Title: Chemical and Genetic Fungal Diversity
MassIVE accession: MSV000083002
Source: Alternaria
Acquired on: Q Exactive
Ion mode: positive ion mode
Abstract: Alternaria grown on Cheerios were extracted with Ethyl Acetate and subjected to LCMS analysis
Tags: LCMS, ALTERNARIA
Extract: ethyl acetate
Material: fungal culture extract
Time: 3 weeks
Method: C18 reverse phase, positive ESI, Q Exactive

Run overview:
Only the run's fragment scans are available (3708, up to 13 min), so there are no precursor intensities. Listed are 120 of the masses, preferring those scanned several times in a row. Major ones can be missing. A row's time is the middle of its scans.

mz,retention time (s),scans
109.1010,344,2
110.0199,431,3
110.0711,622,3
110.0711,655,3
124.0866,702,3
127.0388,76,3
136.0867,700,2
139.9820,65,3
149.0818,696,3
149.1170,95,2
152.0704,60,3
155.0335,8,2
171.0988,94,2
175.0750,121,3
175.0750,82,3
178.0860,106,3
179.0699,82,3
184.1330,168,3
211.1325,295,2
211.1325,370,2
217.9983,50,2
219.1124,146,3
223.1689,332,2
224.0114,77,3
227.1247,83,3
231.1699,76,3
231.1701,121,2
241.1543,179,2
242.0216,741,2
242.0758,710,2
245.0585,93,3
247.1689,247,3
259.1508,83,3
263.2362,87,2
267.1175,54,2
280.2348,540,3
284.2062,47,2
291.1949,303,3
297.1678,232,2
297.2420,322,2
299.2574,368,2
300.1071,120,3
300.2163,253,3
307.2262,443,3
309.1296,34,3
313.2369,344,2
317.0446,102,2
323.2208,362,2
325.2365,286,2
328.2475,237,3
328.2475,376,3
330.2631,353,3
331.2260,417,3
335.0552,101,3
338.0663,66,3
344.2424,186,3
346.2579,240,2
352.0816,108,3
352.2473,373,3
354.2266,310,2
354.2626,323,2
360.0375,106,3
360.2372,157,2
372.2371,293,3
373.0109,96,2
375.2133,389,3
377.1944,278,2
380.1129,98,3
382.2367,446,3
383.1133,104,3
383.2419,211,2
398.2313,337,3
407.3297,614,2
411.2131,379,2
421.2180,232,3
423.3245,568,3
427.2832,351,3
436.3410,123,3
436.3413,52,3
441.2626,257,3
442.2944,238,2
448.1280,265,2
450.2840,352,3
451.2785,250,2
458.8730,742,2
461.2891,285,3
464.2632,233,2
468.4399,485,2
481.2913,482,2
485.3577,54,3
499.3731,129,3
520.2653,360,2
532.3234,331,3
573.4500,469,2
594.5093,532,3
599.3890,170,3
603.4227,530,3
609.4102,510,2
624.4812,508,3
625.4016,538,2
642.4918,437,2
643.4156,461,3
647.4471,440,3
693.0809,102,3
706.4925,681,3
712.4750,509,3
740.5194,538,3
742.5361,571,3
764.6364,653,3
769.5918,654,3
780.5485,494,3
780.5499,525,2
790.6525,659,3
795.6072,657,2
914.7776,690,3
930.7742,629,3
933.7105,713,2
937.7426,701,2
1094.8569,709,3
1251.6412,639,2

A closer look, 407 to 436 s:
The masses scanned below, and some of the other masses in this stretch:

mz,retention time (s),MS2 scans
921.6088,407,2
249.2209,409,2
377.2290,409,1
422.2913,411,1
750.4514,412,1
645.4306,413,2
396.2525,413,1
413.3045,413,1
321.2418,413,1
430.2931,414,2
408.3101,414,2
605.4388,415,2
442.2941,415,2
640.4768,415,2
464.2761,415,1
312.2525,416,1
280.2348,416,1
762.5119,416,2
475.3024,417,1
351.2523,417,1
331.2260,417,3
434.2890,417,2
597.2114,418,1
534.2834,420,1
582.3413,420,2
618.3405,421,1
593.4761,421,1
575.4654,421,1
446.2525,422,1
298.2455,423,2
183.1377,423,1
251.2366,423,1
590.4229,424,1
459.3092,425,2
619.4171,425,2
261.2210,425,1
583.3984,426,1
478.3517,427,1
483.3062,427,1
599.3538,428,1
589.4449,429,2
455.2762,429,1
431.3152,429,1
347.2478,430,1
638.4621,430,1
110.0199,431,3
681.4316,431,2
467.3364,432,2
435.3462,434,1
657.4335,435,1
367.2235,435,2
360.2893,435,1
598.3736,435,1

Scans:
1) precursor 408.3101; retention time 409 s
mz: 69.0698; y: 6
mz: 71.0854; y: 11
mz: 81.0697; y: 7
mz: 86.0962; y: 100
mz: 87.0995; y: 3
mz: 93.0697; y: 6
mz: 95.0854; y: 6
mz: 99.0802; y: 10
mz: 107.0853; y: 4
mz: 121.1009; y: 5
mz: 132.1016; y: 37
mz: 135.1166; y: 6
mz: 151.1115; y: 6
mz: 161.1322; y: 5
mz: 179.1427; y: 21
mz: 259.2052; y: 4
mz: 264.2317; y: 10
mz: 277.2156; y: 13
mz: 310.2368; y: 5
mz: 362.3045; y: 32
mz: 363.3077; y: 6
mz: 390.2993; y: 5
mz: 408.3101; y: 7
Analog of FA 16:2 amide of leucine; mass difference +42.0106, +C2H2O. That gives C24H41NO4 ([M+H]+). Treat the relationship as a lead only.
Peak assignments:
  69.0698 = C5H9+
  71.0854 = C5H11+
  81.0697 = C6H9+
  86.0962 = C5H12N+
  93.0697 = C7H9+
  95.0854 = C7H11+
  99.0802 = C6H11O+
  107.0853 = C8H11+
  132.1016 = C6H14NO2+
  135.1166 = C10H15+
  151.1115 = C10H15O+
  161.1322 = C12H17+
  179.1427 = C12H19O+
  259.2052 = C18H27O+
  264.2317 = C17H30NO+
  277.2156 = C18H29O2+
  362.3045 = C23H40NO2+
  408.3101 = C24H42NO4+ precursor

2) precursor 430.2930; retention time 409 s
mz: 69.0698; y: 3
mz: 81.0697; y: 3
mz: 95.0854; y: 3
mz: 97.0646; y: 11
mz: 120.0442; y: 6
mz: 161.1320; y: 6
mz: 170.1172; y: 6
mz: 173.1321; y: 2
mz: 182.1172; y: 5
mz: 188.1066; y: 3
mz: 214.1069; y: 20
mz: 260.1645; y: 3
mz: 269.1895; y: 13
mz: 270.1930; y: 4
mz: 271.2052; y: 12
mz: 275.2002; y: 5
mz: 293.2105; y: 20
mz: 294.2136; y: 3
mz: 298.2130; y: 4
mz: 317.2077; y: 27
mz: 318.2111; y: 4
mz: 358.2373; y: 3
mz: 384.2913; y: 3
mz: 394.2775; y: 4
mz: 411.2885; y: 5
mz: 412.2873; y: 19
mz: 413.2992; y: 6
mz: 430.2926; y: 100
Ion C24H41NNaO4+, likely [M+Na]+ of C24H41NO4; structure open. Estimated probability 0.87. Likely class: Carboxylic acids and derivatives. Another ion of the same compound would help confirm this.
Peak assignments:
  69.0698 = C5H9+
  81.0697 = C6H9+
  95.0854 = C7H11+
  97.0646 = C6H9O+
  120.0442 = C7H6NO+
  161.1320 = C12H17+
  170.1172 = C9H16NO2+
  173.1321 = C13H17+
  182.1172 = C10H16NO2+
  188.1066 = C12H14NO+
  214.1069 = C10H16NO4+
  260.1645 = C16H22NO2+
  271.2052 = C19H27O+
  275.2002 = C18H27O2+
  293.2105 = C18H29O3+
  298.2130 = C18H29NNaO+
  317.2077 = C18H30NaO3+
  430.2926 = C24H41NNaO4+ precursor

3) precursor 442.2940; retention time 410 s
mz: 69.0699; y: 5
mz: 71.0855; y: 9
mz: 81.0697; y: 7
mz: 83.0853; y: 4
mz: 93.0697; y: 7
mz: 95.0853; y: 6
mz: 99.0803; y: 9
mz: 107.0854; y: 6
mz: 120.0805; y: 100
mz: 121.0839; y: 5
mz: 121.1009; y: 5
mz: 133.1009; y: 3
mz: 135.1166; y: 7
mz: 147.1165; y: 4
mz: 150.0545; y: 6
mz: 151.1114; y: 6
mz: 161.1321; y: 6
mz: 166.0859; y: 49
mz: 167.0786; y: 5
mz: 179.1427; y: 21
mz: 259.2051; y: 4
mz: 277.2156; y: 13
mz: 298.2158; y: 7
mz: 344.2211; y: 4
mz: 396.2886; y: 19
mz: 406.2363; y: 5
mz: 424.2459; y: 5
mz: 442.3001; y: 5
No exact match. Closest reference: FA 18:3 amide of phenylalanine ([M+H]+ 426.3003), shifted by +15.9949 (+O). Likely C27H39NO4, observed as [M+H]+. The formula is firmer than the structure.
Peak assignments:
  69.0699 = C5H9+
  71.0855 = C5H11+
  81.0697 = C6H9+
  83.0853 = C6H11+
  93.0697 = C7H9+
  95.0853 = C7H11+
  99.0803 = C6H11O+
  107.0854 = C8H11+
  120.0805 = C8H10N+
  135.1166 = C10H15+
  147.1165 = C11H15+
  151.1114 = C10H15O+
  161.1321 = C12H17+
  166.0859 = C9H12NO2+
  179.1427 = C12H19O+
  259.2051 = C18H27O+
  277.2156 = C18H29O2+
  396.2886 = C26H38NO2+

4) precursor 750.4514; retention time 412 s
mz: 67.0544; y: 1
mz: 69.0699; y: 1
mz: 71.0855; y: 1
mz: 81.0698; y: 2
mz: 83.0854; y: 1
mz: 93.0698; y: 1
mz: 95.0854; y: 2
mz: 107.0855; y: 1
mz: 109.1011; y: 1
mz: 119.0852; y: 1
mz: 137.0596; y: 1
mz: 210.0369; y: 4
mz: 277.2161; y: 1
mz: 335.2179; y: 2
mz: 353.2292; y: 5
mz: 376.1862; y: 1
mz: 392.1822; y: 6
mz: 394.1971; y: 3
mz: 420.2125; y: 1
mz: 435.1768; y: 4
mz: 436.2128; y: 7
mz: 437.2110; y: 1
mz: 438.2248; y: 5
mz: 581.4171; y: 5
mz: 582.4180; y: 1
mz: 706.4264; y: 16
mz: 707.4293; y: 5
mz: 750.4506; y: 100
Low-mass fragments fit 137.0596 C8H9O2+, 119.0852 C9H11+, 109.1011 C8H13+, 107.0855 C8H11+, 95.0854 C7H11+, 93.0698 C7H9+, 83.0854 C6H11+, 81.0698 C6H9+, 71.0855 C5H11+, 69.0699 C5H9+, 67.0544 C5H7+.

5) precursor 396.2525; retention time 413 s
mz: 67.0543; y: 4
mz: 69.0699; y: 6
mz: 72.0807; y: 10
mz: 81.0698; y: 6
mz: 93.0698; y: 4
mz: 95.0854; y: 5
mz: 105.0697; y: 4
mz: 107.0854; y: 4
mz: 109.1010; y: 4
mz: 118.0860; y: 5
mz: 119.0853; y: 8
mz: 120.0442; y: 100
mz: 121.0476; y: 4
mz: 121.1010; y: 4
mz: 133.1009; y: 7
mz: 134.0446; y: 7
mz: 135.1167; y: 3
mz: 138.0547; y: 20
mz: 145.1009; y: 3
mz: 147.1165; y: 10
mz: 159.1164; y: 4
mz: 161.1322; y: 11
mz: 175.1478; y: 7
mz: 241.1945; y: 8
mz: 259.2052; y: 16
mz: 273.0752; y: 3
Ion C25H34NO3+, likely [M+H]+ of C25H33NO3; structure open. Estimated probability 0.80.
Peak assignments:
  69.0699 = C5H9+
  72.0807 = C4H10N+
  81.0698 = C6H9+
  93.0698 = C7H9+
  95.0854 = C7H11+
  105.0697 = C8H9+
  107.0854 = C8H11+
  118.0860 = C5H12NO2+
  119.0853 = C9H11+
  120.0442 = C7H6NO+
  138.0547 = C7H8NO2+
  147.1165 = C11H15+
  161.1322 = C12H17+
  175.1478 = C13H19+
  241.1945 = C18H25+
  259.2052 = C18H27O+

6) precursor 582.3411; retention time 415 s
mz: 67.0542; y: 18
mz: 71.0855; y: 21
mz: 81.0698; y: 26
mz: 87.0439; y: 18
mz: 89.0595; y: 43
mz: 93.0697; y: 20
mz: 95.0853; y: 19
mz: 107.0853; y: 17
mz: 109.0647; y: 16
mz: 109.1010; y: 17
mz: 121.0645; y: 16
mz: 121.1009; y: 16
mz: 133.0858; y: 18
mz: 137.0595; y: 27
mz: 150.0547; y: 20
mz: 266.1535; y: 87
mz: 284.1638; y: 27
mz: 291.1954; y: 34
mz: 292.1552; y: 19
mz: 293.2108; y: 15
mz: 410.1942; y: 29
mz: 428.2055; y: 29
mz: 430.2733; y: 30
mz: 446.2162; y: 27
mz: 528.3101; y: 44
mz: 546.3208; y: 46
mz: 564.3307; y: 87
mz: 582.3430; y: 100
The ion is best explained as C34H48NO7+.
Peak assignments:
  67.0542 = C5H7+
  71.0855 = C5H11+
  81.0698 = C6H9+
  87.0439 = C4H7O2+
  93.0697 = C7H9+
  95.0853 = C7H11+
  107.0853 = C8H11+
  109.0647 = C7H9O+
  109.1010 = C8H13+
  121.0645 = C8H9O+
  137.0595 = C8H9O2+
  150.0547 = C8H8NO2+
  266.1535 = C18H20NO+
  284.1638 = C18H22NO2+
  291.1954 = C18H27O3+
  293.2108 = C18H29O3+
  410.1942 = C24H28NO5+
  428.2055 = C24H30NO6+
  430.2733 = C29H36NO2+
  446.2162 = C24H32NO7+
  528.3101 = C34H42NO4+
  546.3208 = C34H44NO5+
  564.3307 = C34H46NO6+
  582.3430 = C34H48NO7+ precursor

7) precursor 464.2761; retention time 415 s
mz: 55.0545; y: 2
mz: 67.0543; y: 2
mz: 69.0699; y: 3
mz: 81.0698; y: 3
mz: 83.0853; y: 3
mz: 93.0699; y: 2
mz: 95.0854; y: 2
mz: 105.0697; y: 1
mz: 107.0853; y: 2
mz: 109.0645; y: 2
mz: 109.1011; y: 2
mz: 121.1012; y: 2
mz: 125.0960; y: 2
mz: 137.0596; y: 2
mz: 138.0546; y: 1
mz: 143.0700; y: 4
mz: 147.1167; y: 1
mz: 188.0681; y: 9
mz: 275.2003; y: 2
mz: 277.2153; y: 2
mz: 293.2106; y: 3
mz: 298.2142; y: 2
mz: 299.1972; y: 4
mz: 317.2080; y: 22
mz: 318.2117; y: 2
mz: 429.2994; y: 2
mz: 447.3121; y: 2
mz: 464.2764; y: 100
Elutes with scan 3, and the two masses fit one molecule, C27H39NO4, as [M+H]+ there and [M+Na]+ here. That would make the ion C27H39NNaO4+.
Peak assignments:
  55.0545 = C4H7+
  67.0543 = C5H7+
  69.0699 = C5H9+
  81.0698 = C6H9+
  83.0853 = C6H11+
  93.0699 = C7H9+
  95.0854 = C7H11+
  105.0697 = C8H9+
  107.0853 = C8H11+
  109.0645 = C7H9O+
  109.1011 = C8H13+
  125.0960 = C8H13O+
  137.0596 = C8H9O2+
  138.0546 = C7H8NO2+
  143.0700 = C7H11O3+
  147.1167 = C11H15+
  188.0681 = C9H11NNaO2+
  275.2003 = C18H27O2+
  277.2153 = C18H29O2+
  293.2106 = C18H29O3+
  298.2142 = C18H29NNaO+
  299.1972 = C18H28NaO2+
  317.2080 = C18H30NaO3+
  464.2764 = C27H39NNaO4+ precursor

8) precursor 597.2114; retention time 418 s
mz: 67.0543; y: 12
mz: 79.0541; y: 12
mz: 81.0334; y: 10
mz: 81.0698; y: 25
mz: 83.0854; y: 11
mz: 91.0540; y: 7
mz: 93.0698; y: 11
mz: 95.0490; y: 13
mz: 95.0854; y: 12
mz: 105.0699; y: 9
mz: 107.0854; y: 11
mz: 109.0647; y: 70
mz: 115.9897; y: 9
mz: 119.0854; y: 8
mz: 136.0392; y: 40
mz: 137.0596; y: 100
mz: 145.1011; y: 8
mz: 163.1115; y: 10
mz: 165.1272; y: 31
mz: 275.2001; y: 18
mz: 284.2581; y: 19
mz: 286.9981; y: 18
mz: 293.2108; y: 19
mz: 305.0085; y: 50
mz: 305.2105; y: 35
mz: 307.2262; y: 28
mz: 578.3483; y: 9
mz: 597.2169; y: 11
Low-mass fragments fit 165.1272 C11H17O+, 163.1115 C11H15O+, 145.1011 C11H13+, 137.0596 C8H9O2+, 119.0854 C9H11+, 109.0647 C7H9O+, 107.0854 C8H11+, 105.0699 C8H9+, 95.0854 C7H11+, 95.0490 C6H7O+, 93.0698 C7H9+, 91.0540 C7H7+, 83.0854 C6H11+, 81.0698 C6H9+, 81.0334 C5H5O+, 79.0541 C6H7+, 67.0543 C5H7+. Tentative formulas, best first: C23H37N2O16+, score 0.43.

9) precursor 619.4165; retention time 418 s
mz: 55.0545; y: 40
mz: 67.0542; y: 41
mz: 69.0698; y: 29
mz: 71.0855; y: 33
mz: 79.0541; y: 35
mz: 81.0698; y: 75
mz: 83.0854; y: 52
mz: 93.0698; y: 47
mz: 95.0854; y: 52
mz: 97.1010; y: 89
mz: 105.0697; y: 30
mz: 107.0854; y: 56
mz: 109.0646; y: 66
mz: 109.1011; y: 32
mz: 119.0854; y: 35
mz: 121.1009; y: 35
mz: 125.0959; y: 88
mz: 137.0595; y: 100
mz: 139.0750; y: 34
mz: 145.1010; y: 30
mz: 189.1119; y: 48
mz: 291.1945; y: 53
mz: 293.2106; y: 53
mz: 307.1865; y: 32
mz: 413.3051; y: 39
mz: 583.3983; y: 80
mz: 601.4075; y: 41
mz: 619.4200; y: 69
Ion C36H59O8+, likely [M+H]+ of C36H58O8; structure open. Estimated probability 0.83.
Peak assignments:
  55.0545 = C4H7+
  67.0542 = C5H7+
  69.0698 = C5H9+
  71.0855 = C5H11+
  79.0541 = C6H7+
  81.0698 = C6H9+
  83.0854 = C6H11+
  93.0698 = C7H9+
  95.0854 = C7H11+
  97.1010 = C7H13+
  105.0697 = C8H9+
  107.0854 = C8H11+
  109.0646 = C7H9O+
  109.1011 = C8H13+
  119.0854 = C9H11+
  125.0959 = C8H13O+
  137.0595 = C8H9O2+
  139.0750 = C8H11O2+
  145.1010 = C11H13+
  189.1119 = C9H17O4+
  291.1945 = C18H27O3+
  293.2106 = C18H29O3+
  413.3051 = C27H41O3+
  583.3983 = C36H55O6+
  601.4075 = C36H57O7+
  619.4200 = C36H59O8+ precursor

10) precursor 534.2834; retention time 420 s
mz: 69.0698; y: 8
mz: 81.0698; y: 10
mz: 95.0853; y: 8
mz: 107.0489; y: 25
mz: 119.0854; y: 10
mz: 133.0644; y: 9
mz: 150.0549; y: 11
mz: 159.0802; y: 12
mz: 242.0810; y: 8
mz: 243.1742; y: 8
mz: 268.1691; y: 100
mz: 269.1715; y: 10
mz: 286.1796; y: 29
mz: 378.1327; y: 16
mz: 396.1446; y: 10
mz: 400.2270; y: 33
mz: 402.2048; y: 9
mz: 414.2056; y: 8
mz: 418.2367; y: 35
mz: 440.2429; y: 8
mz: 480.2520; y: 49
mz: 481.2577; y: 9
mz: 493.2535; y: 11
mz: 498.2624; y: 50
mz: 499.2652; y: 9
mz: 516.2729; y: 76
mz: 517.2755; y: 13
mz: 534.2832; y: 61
The ion is C32H40NO6+. Estimated probability 0.96.
Peak assignments:
  69.0698 = C5H9+
  81.0698 = C6H9+
  95.0853 = C7H11+
  107.0489 = C7H7O+
  119.0854 = C9H11+
  133.0644 = C9H9O+
  150.0549 = C8H8NO2+
  159.0802 = C11H11O+
  242.0810 = C14H12NO3+
  243.1742 = C17H23O+
  268.1691 = C18H22NO+
  286.1796 = C18H24NO2+
  378.1327 = C22H20NO5+
  396.1446 = C22H22NO6+
  400.2270 = C27H30NO2+
  402.2048 = C26H28NO3+
  414.2056 = C27H28NO3+
  418.2367 = C27H32NO3+
  440.2429 = C26H34NO5+
  480.2520 = C32H34NO3+
  498.2624 = C32H36NO4+
  516.2729 = C32H38NO5+
  534.2832 = C32H40NO6+ precursor

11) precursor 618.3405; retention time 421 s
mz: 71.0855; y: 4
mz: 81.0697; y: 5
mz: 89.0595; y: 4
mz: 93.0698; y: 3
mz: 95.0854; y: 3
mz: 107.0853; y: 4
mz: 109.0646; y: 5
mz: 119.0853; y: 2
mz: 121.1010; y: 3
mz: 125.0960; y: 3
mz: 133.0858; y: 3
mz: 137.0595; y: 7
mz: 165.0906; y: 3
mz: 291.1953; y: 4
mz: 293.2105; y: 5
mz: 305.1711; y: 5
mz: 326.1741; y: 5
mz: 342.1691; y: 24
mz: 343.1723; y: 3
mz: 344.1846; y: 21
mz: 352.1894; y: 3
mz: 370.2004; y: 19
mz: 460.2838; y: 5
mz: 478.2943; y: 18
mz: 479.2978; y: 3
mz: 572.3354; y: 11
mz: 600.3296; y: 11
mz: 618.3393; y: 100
Precursor loses H2O to 600.3296, CH2O2 to 572.3354. Low-mass fragments fit 137.0595 C8H9O2+, 125.0960 C8H13O+, 119.0853 C9H11+, 109.0646 C7H9O+, 107.0853 C8H11+, 95.0854 C7H11+, 93.0698 C7H9+, 89.0595 C4H9O2+, 81.0697 C6H9+, 71.0855 C5H11+. Commonly read as 89.0595 (polyethylene glycol unit), though other structures fit. Tentative formulas, best first: C35H49NNaO7+, score 0.11.

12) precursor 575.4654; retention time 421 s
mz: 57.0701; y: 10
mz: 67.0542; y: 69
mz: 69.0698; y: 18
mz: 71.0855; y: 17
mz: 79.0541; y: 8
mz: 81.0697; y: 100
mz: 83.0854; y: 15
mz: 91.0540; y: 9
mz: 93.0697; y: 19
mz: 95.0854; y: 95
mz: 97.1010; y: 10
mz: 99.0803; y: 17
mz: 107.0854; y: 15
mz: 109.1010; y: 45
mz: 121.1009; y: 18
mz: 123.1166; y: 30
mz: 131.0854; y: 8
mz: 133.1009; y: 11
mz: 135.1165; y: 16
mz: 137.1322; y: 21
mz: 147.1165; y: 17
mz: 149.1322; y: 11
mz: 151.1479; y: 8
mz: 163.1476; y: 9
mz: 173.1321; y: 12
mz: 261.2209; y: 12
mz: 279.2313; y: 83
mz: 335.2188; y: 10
The ion is C36H63O5+. Another ion of the same compound would help confirm this. Estimated probability 0.97.
Peak assignments:
  57.0701 = C4H9+
  67.0542 = C5H7+
  69.0698 = C5H9+
  71.0855 = C5H11+
  79.0541 = C6H7+
  81.0697 = C6H9+
  83.0854 = C6H11+
  91.0540 = C7H7+
  93.0697 = C7H9+
  95.0854 = C7H11+
  97.1010 = C7H13+
  99.0803 = C6H11O+
  107.0854 = C8H11+
  109.1010 = C8H13+
  123.1166 = C9H15+
  131.0854 = C10H11+
  135.1165 = C10H15+
  137.1322 = C10H17+
  147.1165 = C11H15+
  149.1322 = C11H17+
  151.1479 = C11H19+
  163.1476 = C12H19+
  173.1321 = C13H17+
  261.2209 = C18H29O+
  279.2313 = C18H31O2+

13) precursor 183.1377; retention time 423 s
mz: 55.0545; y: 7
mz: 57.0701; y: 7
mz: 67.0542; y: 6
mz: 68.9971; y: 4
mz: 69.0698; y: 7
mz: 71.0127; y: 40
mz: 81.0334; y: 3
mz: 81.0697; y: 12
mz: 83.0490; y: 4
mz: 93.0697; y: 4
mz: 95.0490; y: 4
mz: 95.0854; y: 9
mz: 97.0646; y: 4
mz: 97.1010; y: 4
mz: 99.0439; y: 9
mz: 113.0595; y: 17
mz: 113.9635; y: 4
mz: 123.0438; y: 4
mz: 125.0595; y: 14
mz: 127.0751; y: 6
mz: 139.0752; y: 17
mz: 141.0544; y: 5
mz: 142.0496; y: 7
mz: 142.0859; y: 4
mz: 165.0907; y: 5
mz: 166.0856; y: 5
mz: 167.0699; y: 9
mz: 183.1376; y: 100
The ion is C11H19O2+. Estimated probability 0.96.
Peak assignments:
  55.0545 = C4H7+
  57.0701 = C4H9+
  67.0542 = C5H7+
  68.9971 = C3HO2+
  69.0698 = C5H9+
  71.0127 = C3H3O2+
  81.0334 = C5H5O+
  81.0697 = C6H9+
  83.0490 = C5H7O+
  93.0697 = C7H9+
  95.0490 = C6H7O+
  95.0854 = C7H11+
  97.0646 = C6H9O+
  97.1010 = C7H13+
  99.0439 = C5H7O2+
  113.0595 = C6H9O2+
  125.0595 = C7H9O2+
  127.0751 = C7H11O2+
  139.0752 = C8H11O2+
  183.1376 = C11H19O2+ precursor

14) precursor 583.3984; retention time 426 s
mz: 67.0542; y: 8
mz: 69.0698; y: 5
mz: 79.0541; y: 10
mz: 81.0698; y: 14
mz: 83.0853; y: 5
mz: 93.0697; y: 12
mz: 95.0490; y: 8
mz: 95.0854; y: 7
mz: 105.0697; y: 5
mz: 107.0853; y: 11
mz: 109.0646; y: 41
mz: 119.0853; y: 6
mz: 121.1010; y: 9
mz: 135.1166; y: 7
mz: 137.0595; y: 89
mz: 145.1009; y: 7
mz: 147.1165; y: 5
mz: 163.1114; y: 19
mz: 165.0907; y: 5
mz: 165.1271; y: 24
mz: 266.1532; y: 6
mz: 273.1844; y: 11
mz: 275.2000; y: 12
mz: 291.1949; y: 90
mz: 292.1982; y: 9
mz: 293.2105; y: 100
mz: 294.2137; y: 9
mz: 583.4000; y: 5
The ion is C36H55O6+. Estimated probability 0.93.
Peak assignments:
  67.0542 = C5H7+
  69.0698 = C5H9+
  79.0541 = C6H7+
  81.0698 = C6H9+
  83.0853 = C6H11+
  93.0697 = C7H9+
  95.0490 = C6H7O+
  95.0854 = C7H11+
  105.0697 = C8H9+
  107.0853 = C8H11+
  109.0646 = C7H9O+
  119.0853 = C9H11+
  135.1166 = C10H15+
  137.0595 = C8H9O2+
  145.1009 = C11H13+
  147.1165 = C11H15+
  163.1114 = C11H15O+
  165.0907 = C10H13O2+
  165.1271 = C11H17O+
  273.1844 = C18H25O2+
  275.2000 = C18H27O2+
  291.1949 = C18H27O3+
  293.2105 = C18H29O3+
  583.4000 = C36H55O6+ precursor

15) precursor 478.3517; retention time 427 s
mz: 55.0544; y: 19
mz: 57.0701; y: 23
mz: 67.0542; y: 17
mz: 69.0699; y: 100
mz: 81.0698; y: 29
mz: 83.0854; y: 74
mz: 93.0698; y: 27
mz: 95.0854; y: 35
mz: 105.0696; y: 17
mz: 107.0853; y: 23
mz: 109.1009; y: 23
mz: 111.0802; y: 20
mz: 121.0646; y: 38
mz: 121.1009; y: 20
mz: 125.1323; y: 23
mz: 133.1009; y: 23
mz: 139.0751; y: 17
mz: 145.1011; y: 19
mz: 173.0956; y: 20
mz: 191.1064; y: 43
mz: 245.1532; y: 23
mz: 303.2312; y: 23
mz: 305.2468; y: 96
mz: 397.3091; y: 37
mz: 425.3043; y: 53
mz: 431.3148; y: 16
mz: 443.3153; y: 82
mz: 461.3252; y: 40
The ion is C28H48NO5+. Estimated probability 1.00.
Peak assignments:
  55.0544 = C4H7+
  57.0701 = C4H9+
  67.0542 = C5H7+
  69.0699 = C5H9+
  81.0698 = C6H9+
  83.0854 = C6H11+
  93.0698 = C7H9+
  95.0854 = C7H11+
  105.0696 = C8H9+
  107.0853 = C8H11+
  109.1009 = C8H13+
  111.0802 = C7H11O+
  121.0646 = C8H9O+
  125.1323 = C9H17+
  139.0751 = C8H11O2+
  145.1011 = C11H13+
  173.0956 = C12H13O+
  191.1064 = C12H15O2+
  245.1532 = C16H21O2+
  303.2312 = C20H31O2+
  305.2468 = C20H33O2+
  397.3091 = C27H41O2+
  425.3043 = C28H41O3+
  431.3148 = C27H43O4+
  443.3153 = C28H43O4+
  461.3252 = C28H45O5+

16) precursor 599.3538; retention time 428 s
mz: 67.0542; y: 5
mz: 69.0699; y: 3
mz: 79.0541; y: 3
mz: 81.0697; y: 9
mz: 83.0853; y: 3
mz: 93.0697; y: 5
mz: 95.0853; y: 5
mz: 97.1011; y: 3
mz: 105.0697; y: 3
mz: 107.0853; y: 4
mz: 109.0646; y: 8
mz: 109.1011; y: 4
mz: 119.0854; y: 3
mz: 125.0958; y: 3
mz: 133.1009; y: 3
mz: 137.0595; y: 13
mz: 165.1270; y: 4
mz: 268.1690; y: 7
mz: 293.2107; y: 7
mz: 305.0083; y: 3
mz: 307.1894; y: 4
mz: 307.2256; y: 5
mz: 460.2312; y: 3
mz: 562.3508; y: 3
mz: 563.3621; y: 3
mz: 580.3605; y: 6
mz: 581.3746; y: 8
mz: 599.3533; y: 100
Ion C33H52NaO8+, likely [M+Na]+ of C33H52O8; structure open. Estimated probability 0.92. Likely class: Benzene and substituted derivatives. Another ion of the same compound would help confirm this.
Peak assignments:
  67.0542 = C5H7+
  69.0699 = C5H9+
  79.0541 = C6H7+
  81.0697 = C6H9+
  83.0853 = C6H11+
  93.0697 = C7H9+
  95.0853 = C7H11+
  97.1011 = C7H13+
  105.0697 = C8H9+
  107.0853 = C8H11+
  109.0646 = C7H9O+
  109.1011 = C8H13+
  119.0854 = C9H11+
  125.0958 = C8H13O+
  137.0595 = C8H9O2+
  165.1270 = C11H17O+
  293.2107 = C18H29O3+
  307.1894 = C18H27O4+
  307.2256 = C19H31O3+
  562.3508 = C32H50O8+•
  599.3533 = C33H52NaO8+ precursor

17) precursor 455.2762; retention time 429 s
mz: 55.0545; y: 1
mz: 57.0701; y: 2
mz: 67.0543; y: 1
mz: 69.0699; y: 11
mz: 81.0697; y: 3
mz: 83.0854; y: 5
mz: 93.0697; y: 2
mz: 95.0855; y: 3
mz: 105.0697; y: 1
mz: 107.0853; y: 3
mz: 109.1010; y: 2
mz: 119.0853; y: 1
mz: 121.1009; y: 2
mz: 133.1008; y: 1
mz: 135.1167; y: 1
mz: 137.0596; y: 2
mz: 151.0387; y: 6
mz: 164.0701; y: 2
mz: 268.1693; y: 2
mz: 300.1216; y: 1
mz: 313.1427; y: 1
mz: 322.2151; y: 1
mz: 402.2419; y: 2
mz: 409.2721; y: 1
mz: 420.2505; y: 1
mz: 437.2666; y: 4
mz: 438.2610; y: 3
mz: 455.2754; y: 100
Ion C26H40NaO5+, likely [M+Na]+ of C26H40O5; structure open. Estimated probability 0.94.
Peak assignments:
  55.0545 = C4H7+
  57.0701 = C4H9+
  67.0543 = C5H7+
  69.0699 = C5H9+
  81.0697 = C6H9+
  83.0854 = C6H11+
  93.0697 = C7H9+
  95.0855 = C7H11+
  105.0697 = C8H9+
  107.0853 = C8H11+
  109.1010 = C8H13+
  119.0853 = C9H11+
  135.1167 = C10H15+
  137.0596 = C8H9O2+
  151.0387 = C8H7O3+
  437.2666 = C26H38NaO4+
  455.2754 = C26H40NaO5+ precursor

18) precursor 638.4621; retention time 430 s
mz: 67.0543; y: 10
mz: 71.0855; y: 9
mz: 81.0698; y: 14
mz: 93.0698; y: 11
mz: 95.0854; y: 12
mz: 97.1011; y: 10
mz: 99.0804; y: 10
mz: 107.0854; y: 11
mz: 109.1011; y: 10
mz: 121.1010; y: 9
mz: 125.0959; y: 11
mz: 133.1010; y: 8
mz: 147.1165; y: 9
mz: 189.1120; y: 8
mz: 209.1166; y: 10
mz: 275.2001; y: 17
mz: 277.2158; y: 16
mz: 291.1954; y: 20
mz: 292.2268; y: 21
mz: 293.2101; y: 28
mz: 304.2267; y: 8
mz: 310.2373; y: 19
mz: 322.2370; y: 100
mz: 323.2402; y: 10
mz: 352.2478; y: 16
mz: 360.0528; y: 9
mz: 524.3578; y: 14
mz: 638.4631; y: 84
Best ion formula, uncertain: C36H64NO8+. Estimated probability 0.81.
Peak assignments:
  67.0543 = C5H7+
  71.0855 = C5H11+
  81.0698 = C6H9+
  93.0698 = C7H9+
  95.0854 = C7H11+
  97.1011 = C7H13+
  99.0804 = C6H11O+
  107.0854 = C8H11+
  109.1011 = C8H13+
  125.0959 = C8H13O+
  147.1165 = C11H15+
  189.1120 = C9H17O4+
  209.1166 = C12H17O3+
  275.2001 = C18H27O2+
  277.2158 = C18H29O2+
  291.1954 = C18H27O3+
  292.2268 = C18H30NO2+
  293.2101 = C18H29O3+
  304.2267 = C19H30NO2+
  310.2373 = C18H32NO3+
  322.2370 = C19H32NO3+
  352.2478 = C20H34NO4+
  524.3578 = C29H50NO7+
  638.4631 = C36H64NO8+ precursor

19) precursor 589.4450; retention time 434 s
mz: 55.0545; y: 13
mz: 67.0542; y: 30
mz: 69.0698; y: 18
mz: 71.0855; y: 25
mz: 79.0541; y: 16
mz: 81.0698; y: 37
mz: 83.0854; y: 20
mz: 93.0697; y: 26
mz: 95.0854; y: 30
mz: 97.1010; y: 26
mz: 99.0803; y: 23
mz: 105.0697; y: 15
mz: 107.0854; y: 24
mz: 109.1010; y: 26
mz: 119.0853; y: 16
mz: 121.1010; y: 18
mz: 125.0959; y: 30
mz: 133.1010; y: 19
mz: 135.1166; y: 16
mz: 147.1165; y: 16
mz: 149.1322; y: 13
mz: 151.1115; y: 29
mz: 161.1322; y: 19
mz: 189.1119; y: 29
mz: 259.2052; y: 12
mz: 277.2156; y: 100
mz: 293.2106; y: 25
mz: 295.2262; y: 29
The ion is C36H61O6+. Estimated probability 0.99.
Peak assignments:
  55.0545 = C4H7+
  67.0542 = C5H7+
  69.0698 = C5H9+
  71.0855 = C5H11+
  79.0541 = C6H7+
  81.0698 = C6H9+
  83.0854 = C6H11+
  93.0697 = C7H9+
  95.0854 = C7H11+
  97.1010 = C7H13+
  99.0803 = C6H11O+
  105.0697 = C8H9+
  107.0854 = C8H11+
  109.1010 = C8H13+
  119.0853 = C9H11+
  125.0959 = C8H13O+
  135.1166 = C10H15+
  147.1165 = C11H15+
  149.1322 = C11H17+
  151.1115 = C10H15O+
  161.1322 = C12H17+
  189.1119 = C9H17O4+
  259.2052 = C18H27O+
  277.2156 = C18H29O2+
  293.2106 = C18H29O3+
  295.2262 = C18H31O3+

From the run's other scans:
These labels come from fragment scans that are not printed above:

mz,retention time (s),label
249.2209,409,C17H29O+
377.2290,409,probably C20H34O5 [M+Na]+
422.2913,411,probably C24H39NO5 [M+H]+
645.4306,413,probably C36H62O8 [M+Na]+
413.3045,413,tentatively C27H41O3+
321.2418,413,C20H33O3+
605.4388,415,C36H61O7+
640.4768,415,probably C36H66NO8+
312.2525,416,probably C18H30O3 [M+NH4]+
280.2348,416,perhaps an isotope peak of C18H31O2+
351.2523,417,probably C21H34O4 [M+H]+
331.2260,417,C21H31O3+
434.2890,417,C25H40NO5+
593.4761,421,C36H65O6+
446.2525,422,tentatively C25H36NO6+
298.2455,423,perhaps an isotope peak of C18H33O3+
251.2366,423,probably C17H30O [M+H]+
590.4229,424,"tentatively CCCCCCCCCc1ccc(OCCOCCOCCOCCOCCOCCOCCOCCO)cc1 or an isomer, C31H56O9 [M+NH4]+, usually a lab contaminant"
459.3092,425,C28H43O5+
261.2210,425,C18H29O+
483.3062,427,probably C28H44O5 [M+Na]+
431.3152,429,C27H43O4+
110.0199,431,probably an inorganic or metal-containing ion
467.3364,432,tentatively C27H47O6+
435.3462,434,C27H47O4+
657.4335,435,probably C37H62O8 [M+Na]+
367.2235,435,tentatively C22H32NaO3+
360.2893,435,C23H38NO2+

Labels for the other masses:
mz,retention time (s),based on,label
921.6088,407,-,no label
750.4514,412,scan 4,no label
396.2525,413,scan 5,probably C25H33NO3 [M+H]+
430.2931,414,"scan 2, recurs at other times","probably C24H41NO4 [M+Na]+ (perhaps background, or a peak's tail)"
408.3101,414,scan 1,probably C24H41NO4 [M+H]+
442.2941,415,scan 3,probably C27H39NO4 [M+H]+
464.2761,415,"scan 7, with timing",probably [M+Na]+ of the molecule that gives 442.2941 (C27H39NO4)
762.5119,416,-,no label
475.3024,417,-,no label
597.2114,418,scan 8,no label
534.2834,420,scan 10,C32H40NO6+
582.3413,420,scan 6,C34H48NO7+
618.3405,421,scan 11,no label
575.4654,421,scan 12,probably C36H63O5+
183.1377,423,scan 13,C11H19O2+
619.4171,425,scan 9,probably C36H58O8 [M+H]+
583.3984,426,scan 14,C36H55O6+
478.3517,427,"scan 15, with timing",probably [M+NH4]+ of the molecule that gives 483.3062 (C28H44O5)
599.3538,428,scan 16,probably C33H52O8 [M+Na]+
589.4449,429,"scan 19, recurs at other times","C36H61O6+ (perhaps background, or a peak's tail)"
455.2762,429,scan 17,probably C26H40O5 [M+Na]+
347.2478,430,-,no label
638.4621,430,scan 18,tentatively C36H64NO8+
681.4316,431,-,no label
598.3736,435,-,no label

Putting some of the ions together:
- At 415 s, 2 masses probably come from one molecule, C27H39NO4: 442.2941 [M+H]+ and 464.2761 [M+Na]+.
- At 427 s, 2 masses probably come from one molecule, C28H44O5: 483.3062 [M+Na]+ and 478.3517 [M+NH4]+.